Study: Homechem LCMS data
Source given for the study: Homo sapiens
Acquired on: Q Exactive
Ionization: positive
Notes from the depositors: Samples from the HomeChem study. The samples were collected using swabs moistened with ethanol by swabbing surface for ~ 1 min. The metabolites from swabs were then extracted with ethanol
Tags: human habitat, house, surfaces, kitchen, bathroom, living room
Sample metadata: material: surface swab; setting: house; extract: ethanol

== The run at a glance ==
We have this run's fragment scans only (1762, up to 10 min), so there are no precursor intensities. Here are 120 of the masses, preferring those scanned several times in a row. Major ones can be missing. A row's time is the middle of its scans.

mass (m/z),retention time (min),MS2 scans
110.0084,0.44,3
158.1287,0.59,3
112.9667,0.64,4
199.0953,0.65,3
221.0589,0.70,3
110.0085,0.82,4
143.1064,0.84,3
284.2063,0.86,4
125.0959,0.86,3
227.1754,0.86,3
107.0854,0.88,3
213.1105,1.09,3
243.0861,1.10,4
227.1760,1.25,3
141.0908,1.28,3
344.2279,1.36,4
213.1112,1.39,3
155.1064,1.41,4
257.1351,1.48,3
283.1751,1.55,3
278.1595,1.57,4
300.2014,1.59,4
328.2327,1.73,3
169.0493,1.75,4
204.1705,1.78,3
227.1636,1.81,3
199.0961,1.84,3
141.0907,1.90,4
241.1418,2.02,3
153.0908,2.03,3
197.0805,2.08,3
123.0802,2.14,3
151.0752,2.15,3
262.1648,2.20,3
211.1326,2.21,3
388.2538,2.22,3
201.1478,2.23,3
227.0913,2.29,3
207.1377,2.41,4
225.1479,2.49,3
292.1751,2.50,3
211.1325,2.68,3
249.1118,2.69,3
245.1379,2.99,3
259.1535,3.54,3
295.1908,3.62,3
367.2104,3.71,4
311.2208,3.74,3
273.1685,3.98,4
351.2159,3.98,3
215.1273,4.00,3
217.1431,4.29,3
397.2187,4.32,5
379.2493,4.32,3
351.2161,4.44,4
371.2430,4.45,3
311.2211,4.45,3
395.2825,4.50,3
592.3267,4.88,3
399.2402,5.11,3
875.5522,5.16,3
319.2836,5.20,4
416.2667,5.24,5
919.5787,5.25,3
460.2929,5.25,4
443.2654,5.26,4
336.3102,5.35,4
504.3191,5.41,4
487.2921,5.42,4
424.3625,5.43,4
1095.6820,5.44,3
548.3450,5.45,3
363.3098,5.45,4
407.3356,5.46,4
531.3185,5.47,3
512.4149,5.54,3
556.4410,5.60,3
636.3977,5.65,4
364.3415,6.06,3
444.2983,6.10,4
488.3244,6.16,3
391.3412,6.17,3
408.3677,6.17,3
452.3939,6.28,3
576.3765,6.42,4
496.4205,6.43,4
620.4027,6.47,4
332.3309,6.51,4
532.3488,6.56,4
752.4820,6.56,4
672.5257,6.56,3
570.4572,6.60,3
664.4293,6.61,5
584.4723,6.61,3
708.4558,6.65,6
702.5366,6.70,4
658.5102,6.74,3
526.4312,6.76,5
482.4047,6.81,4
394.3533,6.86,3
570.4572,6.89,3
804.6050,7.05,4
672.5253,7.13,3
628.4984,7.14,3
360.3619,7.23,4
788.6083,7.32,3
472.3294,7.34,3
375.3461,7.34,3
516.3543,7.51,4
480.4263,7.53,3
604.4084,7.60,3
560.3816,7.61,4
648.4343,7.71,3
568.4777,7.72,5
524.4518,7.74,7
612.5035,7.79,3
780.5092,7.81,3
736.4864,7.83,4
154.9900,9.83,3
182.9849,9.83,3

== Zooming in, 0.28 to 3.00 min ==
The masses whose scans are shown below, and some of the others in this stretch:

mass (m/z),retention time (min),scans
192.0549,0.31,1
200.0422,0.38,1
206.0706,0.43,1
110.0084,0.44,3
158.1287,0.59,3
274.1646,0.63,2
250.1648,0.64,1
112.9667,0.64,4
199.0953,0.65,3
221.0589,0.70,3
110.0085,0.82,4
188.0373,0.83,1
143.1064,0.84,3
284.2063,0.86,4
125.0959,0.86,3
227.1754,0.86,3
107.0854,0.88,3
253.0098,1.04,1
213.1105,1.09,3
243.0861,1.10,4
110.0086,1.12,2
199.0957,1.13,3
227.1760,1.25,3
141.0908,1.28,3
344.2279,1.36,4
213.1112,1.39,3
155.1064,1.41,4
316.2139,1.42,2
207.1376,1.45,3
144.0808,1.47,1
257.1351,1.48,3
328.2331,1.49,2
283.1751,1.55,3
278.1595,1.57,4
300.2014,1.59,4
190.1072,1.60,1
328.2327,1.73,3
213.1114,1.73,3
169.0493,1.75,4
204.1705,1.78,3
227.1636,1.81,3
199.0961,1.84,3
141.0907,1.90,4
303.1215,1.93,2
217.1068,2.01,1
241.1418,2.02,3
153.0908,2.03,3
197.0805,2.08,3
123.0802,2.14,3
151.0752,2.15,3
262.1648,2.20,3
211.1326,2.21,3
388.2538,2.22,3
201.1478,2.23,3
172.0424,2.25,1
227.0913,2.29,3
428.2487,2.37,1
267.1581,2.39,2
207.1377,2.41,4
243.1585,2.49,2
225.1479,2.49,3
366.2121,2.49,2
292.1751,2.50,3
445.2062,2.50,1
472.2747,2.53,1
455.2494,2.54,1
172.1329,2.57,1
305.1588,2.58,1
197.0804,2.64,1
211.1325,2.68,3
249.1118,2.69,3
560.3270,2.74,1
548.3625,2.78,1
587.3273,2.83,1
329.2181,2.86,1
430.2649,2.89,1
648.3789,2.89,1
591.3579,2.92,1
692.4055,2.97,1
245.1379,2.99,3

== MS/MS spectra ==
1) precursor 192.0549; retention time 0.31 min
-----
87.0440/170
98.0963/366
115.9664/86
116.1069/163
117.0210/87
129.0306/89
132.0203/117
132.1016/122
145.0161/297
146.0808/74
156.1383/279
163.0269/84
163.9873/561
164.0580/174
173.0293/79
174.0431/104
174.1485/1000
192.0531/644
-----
Low-mass fragments fit 146.0808 C6H12NO3+, 87.0440 C4H7O2+.

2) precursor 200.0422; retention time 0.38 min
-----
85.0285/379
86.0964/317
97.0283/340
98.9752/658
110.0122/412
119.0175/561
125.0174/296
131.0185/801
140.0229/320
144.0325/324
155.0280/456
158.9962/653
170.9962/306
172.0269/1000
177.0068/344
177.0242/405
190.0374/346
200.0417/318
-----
Low-mass fragments fit 97.0283 C5H5O2+.

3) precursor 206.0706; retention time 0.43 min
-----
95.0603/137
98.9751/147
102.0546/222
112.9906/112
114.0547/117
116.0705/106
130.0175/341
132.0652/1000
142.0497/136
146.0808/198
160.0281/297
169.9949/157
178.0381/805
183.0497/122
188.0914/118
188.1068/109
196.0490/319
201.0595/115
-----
Mass differences fit C2H6O to 160.0281. Low-mass fragments fit 146.0808 C6H12NO3+, 132.0652 C5H10NO3+, 116.0705 C5H10NO2+, 114.0547 C5H8NO2+, 102.0546 C4H8NO2+, 95.0603 C5H7N2+.

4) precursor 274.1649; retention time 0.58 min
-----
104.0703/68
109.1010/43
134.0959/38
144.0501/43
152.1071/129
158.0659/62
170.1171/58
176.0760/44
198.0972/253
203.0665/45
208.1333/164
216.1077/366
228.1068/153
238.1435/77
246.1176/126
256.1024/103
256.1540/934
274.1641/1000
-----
Tentatively the lipid CAR 6:1;O (C13H23NO5, [M+H]+). This scan alone may not settle the call.
Assigned peaks: 274.1641 C13H24NO5+ precursor | 256.1540 C13H22NO4+ (loss of H2O) | 238.1435 C13H20NO3+ (loss of 2 H2O) | 208.1333 C12H18NO2+ | 170.1171 C9H16NO2+ | 152.1071 C9H14NO+ | 134.0959 C9H12N+ | 109.1010 C8H13+ | 104.0703 C4H10NO2+

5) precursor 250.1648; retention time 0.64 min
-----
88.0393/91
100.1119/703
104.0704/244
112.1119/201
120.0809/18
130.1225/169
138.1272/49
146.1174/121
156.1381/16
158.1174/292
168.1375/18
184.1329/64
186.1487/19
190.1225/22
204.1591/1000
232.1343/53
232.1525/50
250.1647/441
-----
C11H24NO5+; most likely C11H23NO5 as [M+H]+. No structure assigned. Likely class: Carboxylic acids and derivatives.
Assigned peaks: 250.1647 C11H24NO5+ precursor | 204.1591 C10H22NO3+ (loss of CH2O2) | 184.1329 C10H18NO2+ | 158.1174 C8H16NO2+ (loss of C3H8O3) | 146.1174 C7H16NO2+ | 138.1272 C9H16N+ | 130.1225 C7H16NO+ | 112.1119 C7H14N+ | 104.0704 C4H10NO2+ | 100.1119 C6H14N+ | 88.0393 C3H6NO2+
Structure candidates for C11H23NO5 [M+H]+, most likely first: CCCCCC(NCC(O)C(O)CO)C(=O)O (in silico), p=0.09 | CCCCCC(NC(CO)(CO)CO)C(=O)O (in silico), p=0.03 | something else, p=0.88

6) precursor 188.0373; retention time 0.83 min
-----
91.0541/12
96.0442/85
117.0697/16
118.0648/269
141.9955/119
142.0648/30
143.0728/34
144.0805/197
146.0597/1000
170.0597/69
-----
Likely calcium adduct ion: CaC9H10NO+.

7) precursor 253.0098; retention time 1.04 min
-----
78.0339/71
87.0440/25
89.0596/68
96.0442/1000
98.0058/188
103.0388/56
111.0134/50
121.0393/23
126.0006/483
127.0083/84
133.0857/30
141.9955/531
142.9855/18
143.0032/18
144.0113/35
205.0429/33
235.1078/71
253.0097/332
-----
Formula C10H8N2O2S2, ion [M+H]+. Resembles Dipyrithione ([O-][n+]1ccccc1SSc1cccc[n+]1[O-]) but not peak for peak; possibly an isomer.
Assigned peaks: 253.0097 C10H9N2O2S2+ precursor | 205.0429 C10H9N2OS+ (loss of OS) | 141.9955 C5H4NO2S+ | 126.0006 C5H4NOS+ | 96.0442 C5H6NO+ | 78.0339 C5H4N+

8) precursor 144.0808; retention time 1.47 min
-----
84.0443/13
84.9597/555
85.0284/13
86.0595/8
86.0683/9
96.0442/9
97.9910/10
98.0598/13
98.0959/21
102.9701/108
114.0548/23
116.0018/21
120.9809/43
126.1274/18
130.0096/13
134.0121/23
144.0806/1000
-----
Tentative composition C10H10N+.

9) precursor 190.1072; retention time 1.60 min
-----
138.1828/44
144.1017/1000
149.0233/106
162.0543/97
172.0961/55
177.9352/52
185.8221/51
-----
The ion is C8H16NO4+. Likely class: Carboxylic acids and derivatives.
Assigned peaks: 172.0961 C8H14NO3+ (loss of H2O) | 144.1017 C7H14NO2+ (loss of CH2O2)

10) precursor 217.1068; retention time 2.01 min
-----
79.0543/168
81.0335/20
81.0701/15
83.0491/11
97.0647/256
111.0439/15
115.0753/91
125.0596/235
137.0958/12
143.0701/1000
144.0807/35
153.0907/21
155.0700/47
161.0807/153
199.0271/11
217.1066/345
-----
C10H17O5+; most likely C10H16O5 as [M+H]+. No structure assigned.
Assigned peaks: 217.1066 C10H17O5+ precursor | 161.0807 C7H13O4+ (loss of C3H4O) | 155.0700 C8H11O3+ (loss of C2H6O2) | 143.0701 C7H11O3+ (loss of C3H6O2) | 125.0596 C7H9O2+ (loss of C3H8O3) | 115.0753 C6H11O2+ | 97.0647 C6H9O+ | 79.0543 C6H7+

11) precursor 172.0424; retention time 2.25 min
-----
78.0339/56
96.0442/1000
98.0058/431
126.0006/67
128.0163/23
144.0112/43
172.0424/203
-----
C7H10NO2S+; most likely C7H9NO2S as [M+H]+. No structure assigned.
Assigned peaks: 172.0424 C7H10NO2S+ precursor | 144.0112 C5H6NO2S+ (loss of C2H4) | 126.0006 C5H4NOS+ (loss of C2H6O) | 98.0058 C4H4NS+ (loss of C3H6O2) | 96.0442 C5H6NO+ (loss of C2H4OS) | 78.0339 C5H4N+ (loss of C2H6O2S)
Structure candidates for C7H9NO2S [M+H]+, most likely first: 2-ethylsulfonylpyridine, CCS(=O)(=O)c1ccccn1, p=0.14 | 4-ethenyl-2-ethyl-1-oxo-1,2-thiazol-3-one, C=CC1=CS(=O)N(CC)C1=O, p=0.04 | 2-ethylsulfinyl-1-oxidopyridin-1-ium, CCS(=O)c1cccc[n+]1[O-], p=0.04 | something else, p=0.78

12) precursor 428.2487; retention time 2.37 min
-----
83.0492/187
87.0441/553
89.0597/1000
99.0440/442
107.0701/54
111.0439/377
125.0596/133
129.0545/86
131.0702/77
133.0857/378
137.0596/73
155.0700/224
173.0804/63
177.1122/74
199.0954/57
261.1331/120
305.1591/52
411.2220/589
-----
C18H38NO10+; most likely C18H34O10 as [M+NH4]+. No structure assigned.
Assigned peaks: 411.2220 C18H35O10+ (loss of NH3) | 199.0954 C10H15O4+ | 177.1122 C8H17O4+ | 173.0804 C8H13O4+ | 155.0700 C8H11O3+ | 137.0596 C8H9O2+ | 133.0857 C6H13O3+ | 131.0702 C6H11O3+ | 129.0545 C6H9O3+ | 125.0596 C7H9O2+ | 111.0439 C6H7O2+ | 107.0701 C4H11O3+ | 99.0440 C5H7O2+ | 89.0597 C4H9O2+ | 87.0441 C4H7O2+ | 83.0492 C5H7O+

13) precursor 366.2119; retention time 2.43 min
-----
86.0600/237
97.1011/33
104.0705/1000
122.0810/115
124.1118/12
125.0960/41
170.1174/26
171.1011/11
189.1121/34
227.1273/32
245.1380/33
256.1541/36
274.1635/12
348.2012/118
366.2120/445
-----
The ion is C16H32NO8+.
Assigned peaks: 366.2120 C16H32NO8+ precursor | 348.2012 C16H30NO7+ (loss of H2O) | 125.0960 C8H13O+ | 122.0810 C4H12NO3+ | 104.0705 C4H10NO2+ | 86.0600 C4H8NO+

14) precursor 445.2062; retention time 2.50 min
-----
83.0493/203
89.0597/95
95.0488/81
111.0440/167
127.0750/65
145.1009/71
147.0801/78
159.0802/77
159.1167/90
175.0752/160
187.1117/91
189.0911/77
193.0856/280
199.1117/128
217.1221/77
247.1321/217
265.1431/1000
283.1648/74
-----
[M+H]+ of C21H32O10; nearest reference CC(C=CC1(O)C2(C)COC1(C)CC(OC1OC(CO)C(O)C(O)C1O)C2)=CC(=O)O, or a close isomer.
Assigned peaks: 265.1431 C15H21O4+ | 247.1321 C15H19O3+ | 217.1221 C14H17O2+ | 199.1117 C14H15O+ | 193.0856 C11H13O3+ | 189.0911 C12H13O2+ | 187.1117 C13H15O+ | 175.0752 C11H11O2+ | 159.1167 C12H15+ | 159.0802 C11H11O+ | 147.0801 C10H11O+ | 145.1009 C11H13+ | 111.0440 C6H7O2+ | 95.0488 C6H7O+

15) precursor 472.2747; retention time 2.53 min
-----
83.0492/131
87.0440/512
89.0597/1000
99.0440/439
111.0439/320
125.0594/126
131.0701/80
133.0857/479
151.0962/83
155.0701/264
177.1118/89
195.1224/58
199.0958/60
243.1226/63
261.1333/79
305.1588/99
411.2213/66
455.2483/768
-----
C20H42NO11+; most likely C20H38O11 as [M+NH4]+. No structure assigned.
Assigned peaks: 455.2483 C20H39O11+ (loss of NH3) | 411.2213 C18H35O10+ (loss of C2H7NO) | 243.1226 C12H19O5+ | 199.0958 C10H15O4+ | 195.1224 C8H19O5+ | 177.1118 C8H17O4+ | 155.0701 C8H11O3+ | 151.0962 C6H15O4+ | 133.0857 C6H13O3+ | 131.0701 C6H11O3+ | 125.0594 C7H9O2+ | 111.0439 C6H7O2+ | 99.0440 C5H7O2+ | 89.0597 C4H9O2+ | 87.0440 C4H7O2+ | 83.0492 C5H7O+
Structure candidates for C20H38O11 [M+NH4]+, most likely first: OCCOCCOCCOCCOC1COC2C(OCCOCCOCCO)COC12 (in silico), p=0.12 | OCCOCCOCCOCCOC=COC=COCCOCCOCCOCCO (in silico), p=0.03 | something else, p=0.85

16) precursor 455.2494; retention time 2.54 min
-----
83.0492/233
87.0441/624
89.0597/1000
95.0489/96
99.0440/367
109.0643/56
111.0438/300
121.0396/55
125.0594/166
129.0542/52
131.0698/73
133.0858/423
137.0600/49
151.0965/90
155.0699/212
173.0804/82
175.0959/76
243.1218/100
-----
Elutes with scan 15, and the two masses fit one molecule, C20H38O11, as [M+NH4]+ there and [M+H]+ here. The ion is then C20H39O11+.
Assigned peaks: 243.1218 C12H19O5+ | 175.0959 C8H15O4+ | 173.0804 C8H13O4+ | 155.0699 C8H11O3+ | 151.0965 C6H15O4+ | 137.0600 C8H9O2+ | 133.0858 C6H13O3+ | 131.0698 C6H11O3+ | 129.0542 C6H9O3+ | 125.0594 C7H9O2+ | 111.0438 C6H7O2+ | 109.0643 C7H9O+ | 99.0440 C5H7O2+ | 95.0489 C6H7O+ | 89.0597 C4H9O2+ | 87.0441 C4H7O2+ | 83.0492 C5H7O+

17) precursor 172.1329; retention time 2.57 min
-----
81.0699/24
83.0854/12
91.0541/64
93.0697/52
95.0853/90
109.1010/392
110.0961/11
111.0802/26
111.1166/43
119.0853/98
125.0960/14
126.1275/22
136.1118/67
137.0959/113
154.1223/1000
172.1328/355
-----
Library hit: gabapentin; C9H17NO2; [M+H]+; NCC1(CC(=O)O)CCCCC1.
Assigned peaks: 172.1328 C9H18NO2+ precursor | 154.1223 C9H16NO+ (loss of H2O) | 137.0959 C9H13O+ (loss of H2O + NH3) | 136.1118 C9H14N+ (loss of 2 H2O) | 126.1275 C8H16N+ (loss of CH2O2) | 119.0853 C9H11+ (loss of 2 H2O + NH3) | 110.0961 C7H12N+ (loss of C2H6O2) | 109.1010 C8H13+ (loss of CH5NO2) | 95.0853 C7H11+ (loss of C2H7NO2) | 93.0697 C7H9+ | 91.0541 C7H7+ | 81.0699 C6H9+ (loss of C3H9NO2)

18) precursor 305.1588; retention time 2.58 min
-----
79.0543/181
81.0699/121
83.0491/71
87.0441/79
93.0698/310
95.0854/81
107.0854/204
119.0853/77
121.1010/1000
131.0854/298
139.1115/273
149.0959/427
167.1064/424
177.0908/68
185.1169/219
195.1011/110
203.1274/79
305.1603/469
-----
C14H25O7+; most likely C14H24O7 as [M+H]+. No structure assigned.
Assigned peaks: 305.1603 C14H25O7+ precursor | 203.1274 C10H19O4+ | 195.1011 C11H15O3+ | 185.1169 C10H17O3+ | 177.0908 C11H13O2+ | 167.1064 C10H15O2+ | 149.0959 C10H13O+ | 139.1115 C9H15O+ | 131.0854 C10H11+ | 121.1010 C9H13+ | 119.0853 C9H11+ | 107.0854 C8H11+ | 95.0854 C7H11+ | 93.0698 C7H9+ | 87.0441 C4H7O2+ | 83.0491 C5H7O+ | 81.0699 C6H9+ | 79.0543 C6H7+

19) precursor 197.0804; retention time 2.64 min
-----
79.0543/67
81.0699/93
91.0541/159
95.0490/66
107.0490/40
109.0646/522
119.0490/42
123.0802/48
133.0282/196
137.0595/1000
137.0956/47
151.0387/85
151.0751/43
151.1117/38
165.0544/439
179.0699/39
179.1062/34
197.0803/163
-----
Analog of 1-(2-hydroxy-4,6-dimethoxyphenyl)-2-methoxyethan-1-one (COCC(=O)c1c(O)cc(OC)cc1OC); mass difference -30.0106, -CH2O. Likely C10H12O4, observed as [M+H]+. The formula is firmer than the structure.
Assigned peaks: 197.0803 C10H13O4+ precursor | 179.0699 C10H11O3+ (loss of H2O) | 165.0544 C9H9O3+ (loss of CH4O) | 151.0751 C9H11O2+ (loss of CH2O2) | 151.0387 C8H7O3+ (loss of C2H6O) | 137.0595 C8H9O2+ (loss of C2H4O2) | 133.0282 C8H5O2+ | 109.0646 C7H9O+ (loss of C3H4O3) | 107.0490 C7H7O+ (loss of C3H6O3) | 95.0490 C6H7O+ | 91.0541 C7H7+ | 81.0699 C6H9+ | 79.0543 C6H7+

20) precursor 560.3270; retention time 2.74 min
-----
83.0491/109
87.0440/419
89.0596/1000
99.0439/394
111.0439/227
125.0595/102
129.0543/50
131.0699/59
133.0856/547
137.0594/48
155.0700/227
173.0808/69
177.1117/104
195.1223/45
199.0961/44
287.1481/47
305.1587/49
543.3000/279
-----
C24H50NO13+; most likely C24H46O13 as [M+NH4]+. No structure assigned.
Assigned peaks: 543.3000 C24H47O13+ (loss of NH3) | 305.1587 C14H25O7+ | 287.1481 C14H23O6+ | 199.0961 C10H15O4+ | 195.1223 C8H19O5+ | 177.1117 C8H17O4+ | 173.0808 C8H13O4+ | 155.0700 C8H11O3+ | 137.0594 C8H9O2+ | 133.0856 C6H13O3+ | 131.0699 C6H11O3+ | 129.0543 C6H9O3+ | 125.0595 C7H9O2+ | 111.0439 C6H7O2+ | 99.0439 C5H7O2+ | 89.0596 C4H9O2+ | 87.0440 C4H7O2+ | 83.0491 C5H7O+

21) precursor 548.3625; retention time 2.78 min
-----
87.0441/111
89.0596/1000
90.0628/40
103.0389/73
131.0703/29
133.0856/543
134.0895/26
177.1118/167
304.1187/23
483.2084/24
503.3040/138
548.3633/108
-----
C24H54NO12+; most likely C24H50O12 as [M+NH4]+. No structure assigned.
Assigned peaks: 548.3633 C24H54NO12+ precursor | 503.3040 C22H47O12+ (loss of C2H7N) | 177.1118 C8H17O4+ | 133.0856 C6H13O3+ | 103.0389 C4H7O3+ | 89.0596 C4H9O2+ | 87.0441 C4H7O2+
Structure candidates for C24H50O12 [M+NH4]+, most likely first: CCOCCOCCOCCOCCOCCOCCOCCOCCOCCOCCOCCO (in silico), p=0.13 | something else, p=0.87

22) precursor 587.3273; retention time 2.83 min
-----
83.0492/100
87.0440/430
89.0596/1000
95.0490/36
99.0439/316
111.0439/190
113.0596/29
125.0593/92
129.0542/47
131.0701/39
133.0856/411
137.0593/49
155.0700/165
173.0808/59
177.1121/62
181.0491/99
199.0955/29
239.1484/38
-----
The ion is C26H51O14+.
Assigned peaks: 181.0491 C9H9O4+ | 177.1121 C8H17O4+ | 173.0808 C8H13O4+ | 155.0700 C8H11O3+ | 137.0593 C8H9O2+ | 133.0856 C6H13O3+ | 129.0542 C6H9O3+ | 125.0593 C7H9O2+ | 111.0439 C6H7O2+ | 99.0439 C5H7O2+ | 89.0596 C4H9O2+ | 87.0440 C4H7O2+ | 83.0492 C5H7O+

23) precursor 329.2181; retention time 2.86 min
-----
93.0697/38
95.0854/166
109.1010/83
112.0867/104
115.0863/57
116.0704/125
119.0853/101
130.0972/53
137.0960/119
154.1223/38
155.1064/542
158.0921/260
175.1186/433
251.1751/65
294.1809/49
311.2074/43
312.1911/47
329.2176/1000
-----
C15H29N4O4+; most likely C15H28N4O4 as [M+H]+. No structure assigned. Likely class: Carboxylic acids and derivatives.
Assigned peaks: 329.2176 C15H29N4O4+ precursor | 312.1911 C15H26N3O4+ (loss of NH3) | 311.2074 C15H27N4O3+ (loss of H2O) | 294.1809 C15H24N3O3+ (loss of H2O + NH3) | 251.1751 C14H23N2O2+ (loss of CH6N2O2) | 175.1186 C6H15N4O2+ | 158.0921 C6H12N3O2+ | 155.1064 C9H15O2+ | 154.1223 C9H16NO+ | 137.0960 C9H13O+ | 130.0972 C5H12N3O+ | 119.0853 C9H11+ | 116.0704 C5H10NO2+ | 115.0863 C5H11N2O+ | 112.0867 C5H10N3+ | 109.1010 C8H13+ | 95.0854 C7H11+ | 93.0697 C7H9+

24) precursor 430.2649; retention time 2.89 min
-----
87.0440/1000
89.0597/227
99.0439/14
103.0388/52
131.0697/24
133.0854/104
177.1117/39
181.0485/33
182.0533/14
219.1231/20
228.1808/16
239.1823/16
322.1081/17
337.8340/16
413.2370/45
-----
C18H40NO10+; most likely C18H36O10 as [M+NH4]+. No structure assigned.
Assigned peaks: 413.2370 C18H37O10+ (loss of NH3) | 133.0854 C6H13O3+ | 103.0388 C4H7O3+ | 89.0597 C4H9O2+ | 87.0440 C4H7O2+
Structure candidates for C18H36O10 [M+NH4]+, most likely first: CC(=O)OCCOCCOCCOCCOCCOCCOCCOCCO (in silico), p=0.19 | OCCOCCOCCOC=COCCOCCOCCOCCOCCO, p=0.04 | something else, p=0.77

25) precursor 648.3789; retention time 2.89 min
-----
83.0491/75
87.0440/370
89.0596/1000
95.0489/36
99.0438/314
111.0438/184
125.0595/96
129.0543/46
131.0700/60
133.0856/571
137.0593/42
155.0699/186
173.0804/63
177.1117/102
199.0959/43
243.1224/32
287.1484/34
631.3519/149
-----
C28H58NO15+; most likely C28H54O15 as [M+NH4]+. No structure assigned.
Assigned peaks: 631.3519 C28H55O15+ (loss of NH3) | 199.0959 C10H15O4+ | 177.1117 C8H17O4+ | 173.0804 C8H13O4+ | 155.0699 C8H11O3+ | 137.0593 C8H9O2+ | 133.0856 C6H13O3+ | 131.0700 C6H11O3+ | 129.0543 C6H9O3+ | 125.0595 C7H9O2+ | 111.0438 C6H7O2+ | 99.0438 C5H7O2+ | 89.0596 C4H9O2+ | 87.0440 C4H7O2+ | 83.0491 C5H7O+
Structure candidates for C28H54O15 [M+NH4]+, most likely first: OCCOCCOCCOCCOCCOCCOC1COC2C(OCCOCCOCCOCCOCCO)COC12 (in silico), p=0.14 | something else, p=0.86

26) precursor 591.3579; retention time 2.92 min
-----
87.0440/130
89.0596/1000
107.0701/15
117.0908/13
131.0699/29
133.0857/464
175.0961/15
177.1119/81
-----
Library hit: HO-PEG13-OH; C26H54O14; [M+H]+; OCCOCCOCCOCCOCCOCCOCCOCCOCCOCCOCCOCCOCCO.
Assigned peaks: 177.1119 C8H17O4+ from *CCOCCOCCOCCO | 175.0961 C8H15O4+ | 133.0857 C6H13O3+ from *CCOCCOCCO | 131.0699 C6H11O3+ | 117.0908 C6H13O2+ | 89.0596 C4H9O2+ from *CCOCCO | 87.0440 C4H7O2+

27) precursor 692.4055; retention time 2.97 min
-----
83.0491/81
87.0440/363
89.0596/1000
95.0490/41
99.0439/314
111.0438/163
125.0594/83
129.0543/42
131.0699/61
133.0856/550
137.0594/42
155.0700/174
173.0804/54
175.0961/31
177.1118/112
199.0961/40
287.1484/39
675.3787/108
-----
C30H62NO16+; most likely C30H58O16 as [M+NH4]+. No structure assigned.
Assigned peaks: 675.3787 C30H59O16+ (loss of NH3) | 177.1118 C8H17O4+ | 173.0804 C8H13O4+ | 155.0700 C8H11O3+ | 137.0594 C8H9O2+ | 133.0856 C6H13O3+ | 131.0699 C6H11O3+ | 129.0543 C6H9O3+ | 125.0594 C7H9O2+ | 111.0438 C6H7O2+ | 99.0439 C5H7O2+ | 95.0490 C6H7O+ | 89.0596 C4H9O2+ | 87.0440 C4H7O2+ | 83.0491 C5H7O+

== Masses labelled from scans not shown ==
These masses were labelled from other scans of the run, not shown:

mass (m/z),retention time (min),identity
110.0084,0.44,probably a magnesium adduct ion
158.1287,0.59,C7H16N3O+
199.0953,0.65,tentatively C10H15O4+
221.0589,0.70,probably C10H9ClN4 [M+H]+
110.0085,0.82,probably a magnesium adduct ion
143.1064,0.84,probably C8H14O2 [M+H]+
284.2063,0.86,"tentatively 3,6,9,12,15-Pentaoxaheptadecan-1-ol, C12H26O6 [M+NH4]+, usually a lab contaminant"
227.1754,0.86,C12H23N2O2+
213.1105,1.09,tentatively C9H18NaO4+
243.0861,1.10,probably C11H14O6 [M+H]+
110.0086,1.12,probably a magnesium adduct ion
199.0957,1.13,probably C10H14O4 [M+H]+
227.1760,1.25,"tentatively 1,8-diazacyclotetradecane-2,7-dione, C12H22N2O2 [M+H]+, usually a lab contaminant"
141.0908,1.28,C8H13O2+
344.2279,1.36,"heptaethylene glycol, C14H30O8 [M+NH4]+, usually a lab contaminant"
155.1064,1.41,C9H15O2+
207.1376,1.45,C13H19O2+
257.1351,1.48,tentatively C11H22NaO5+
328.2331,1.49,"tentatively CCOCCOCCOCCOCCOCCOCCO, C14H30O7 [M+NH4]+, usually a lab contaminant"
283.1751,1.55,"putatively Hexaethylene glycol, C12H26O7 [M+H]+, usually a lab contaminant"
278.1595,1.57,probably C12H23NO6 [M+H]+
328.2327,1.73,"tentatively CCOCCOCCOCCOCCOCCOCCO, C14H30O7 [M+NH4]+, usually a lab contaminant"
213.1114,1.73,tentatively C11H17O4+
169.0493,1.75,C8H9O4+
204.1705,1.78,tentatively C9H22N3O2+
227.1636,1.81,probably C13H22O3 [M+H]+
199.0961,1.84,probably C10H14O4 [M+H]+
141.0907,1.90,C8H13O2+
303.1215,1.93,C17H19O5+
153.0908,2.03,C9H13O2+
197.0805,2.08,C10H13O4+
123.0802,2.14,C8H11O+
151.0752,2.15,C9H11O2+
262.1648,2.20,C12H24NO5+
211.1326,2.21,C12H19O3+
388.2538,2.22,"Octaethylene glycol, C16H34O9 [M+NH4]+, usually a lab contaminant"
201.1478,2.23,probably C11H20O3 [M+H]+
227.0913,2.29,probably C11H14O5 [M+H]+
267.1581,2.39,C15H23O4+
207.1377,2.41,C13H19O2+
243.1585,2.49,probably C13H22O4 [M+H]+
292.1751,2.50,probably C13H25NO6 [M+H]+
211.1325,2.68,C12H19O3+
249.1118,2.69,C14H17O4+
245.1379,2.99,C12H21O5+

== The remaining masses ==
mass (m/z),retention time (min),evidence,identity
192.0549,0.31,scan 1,unassigned
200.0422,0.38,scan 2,unassigned
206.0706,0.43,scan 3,unassigned
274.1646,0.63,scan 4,"tentatively CAR 6:1;O, C13H23NO5 [M+H]+"
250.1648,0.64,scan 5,probably C11H23NO5 [M+H]+
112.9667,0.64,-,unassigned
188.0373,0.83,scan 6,probably a calcium adduct ion
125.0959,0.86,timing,probably [M+H-H2O]+ of the molecule that gives 143.1064 (C8H14O2)
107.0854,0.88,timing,probably [M+H-2H2O]+ of the molecule that gives 143.1064 (C8H14O2)
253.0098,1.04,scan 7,"tentatively Dipyrithione or an isomer, C10H8N2O2S2 [M+H]+, usually a lab contaminant"
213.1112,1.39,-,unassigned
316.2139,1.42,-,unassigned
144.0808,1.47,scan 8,tentatively C10H10N+
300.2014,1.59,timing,"probably [M+NH4]+ of the molecule that gives 283.1751 (putatively Hexaethylene glycol), usually a lab contaminant"
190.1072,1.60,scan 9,C8H16NO4+
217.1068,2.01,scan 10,probably C10H16O5 [M+H]+
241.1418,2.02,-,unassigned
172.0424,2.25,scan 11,probably C7H9NO2S [M+H]+
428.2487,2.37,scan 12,"probably C18H34O10 [M+NH4]+, in a PEG-type series, so probably a contaminant"
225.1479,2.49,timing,probably [M+H-H2O]+ of the molecule that gives 243.1585 (C13H22O4)
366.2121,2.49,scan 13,C16H32NO8+
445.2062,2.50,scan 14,"tentatively CC(C=CC1(O)C2(C)COC1(C)CC(OC1OC(CO)C(O)C(O)C1O)C2)=CC(=O)O or an isomer, C21H32O10 [M+H]+"
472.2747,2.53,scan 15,"probably C20H38O11 [M+NH4]+, in a PEG-type series, so probably a contaminant"
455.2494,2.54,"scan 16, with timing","probably [M+H]+ of the molecule that gives 472.2747 (C20H38O11), in a PEG-type series, so probably a contaminant"
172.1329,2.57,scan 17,"putatively gabapentin, C9H17NO2 [M+H]+"
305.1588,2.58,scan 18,probably C14H24O7 [M+H]+
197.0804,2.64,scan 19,probably C10H12O4 [M+H]+
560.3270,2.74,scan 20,"probably C24H46O13 [M+NH4]+, in a PEG-type series, so probably a contaminant"
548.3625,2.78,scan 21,"probably C24H50O12 [M+NH4]+, in a PEG-type series, so probably a contaminant"
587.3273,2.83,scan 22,C26H51O14+
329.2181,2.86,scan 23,probably C15H28N4O4 [M+H]+
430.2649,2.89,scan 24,probably C18H36O10 [M+NH4]+
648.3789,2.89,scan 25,"probably C28H54O15 [M+NH4]+, in a PEG-type series, so probably a contaminant"
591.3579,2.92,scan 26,"putatively HO-PEG13-OH, C26H54O14 [M+H]+, usually a lab contaminant"
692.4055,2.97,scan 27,"probably C30H58O16 [M+NH4]+, in a PEG-type series, so probably a contaminant"

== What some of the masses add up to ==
- At 0.84 min, 3 masses probably come from one molecule, C8H14O2: 143.1064 [M+H]+, 125.0959 [M+H-H2O]+ and 107.0854 [M+H-2H2O]+.
- At 1.55 min, 2 masses probably come from one molecule, putatively Hexaethylene glycol (C12H26O7), usually a lab contaminant: 283.1751 [M+H]+ and 300.2014 [M+NH4]+.
- At 2.49 min, 2 masses probably come from one molecule, C13H22O4: 243.1585 [M+H]+ and 225.1479 [M+H-H2O]+.
- At 2.53 min, 2 masses probably come from one molecule, C20H38O11, in a PEG-type series, so probably a contaminant: 472.2747 [M+NH4]+ and 455.2494 [M+H]+.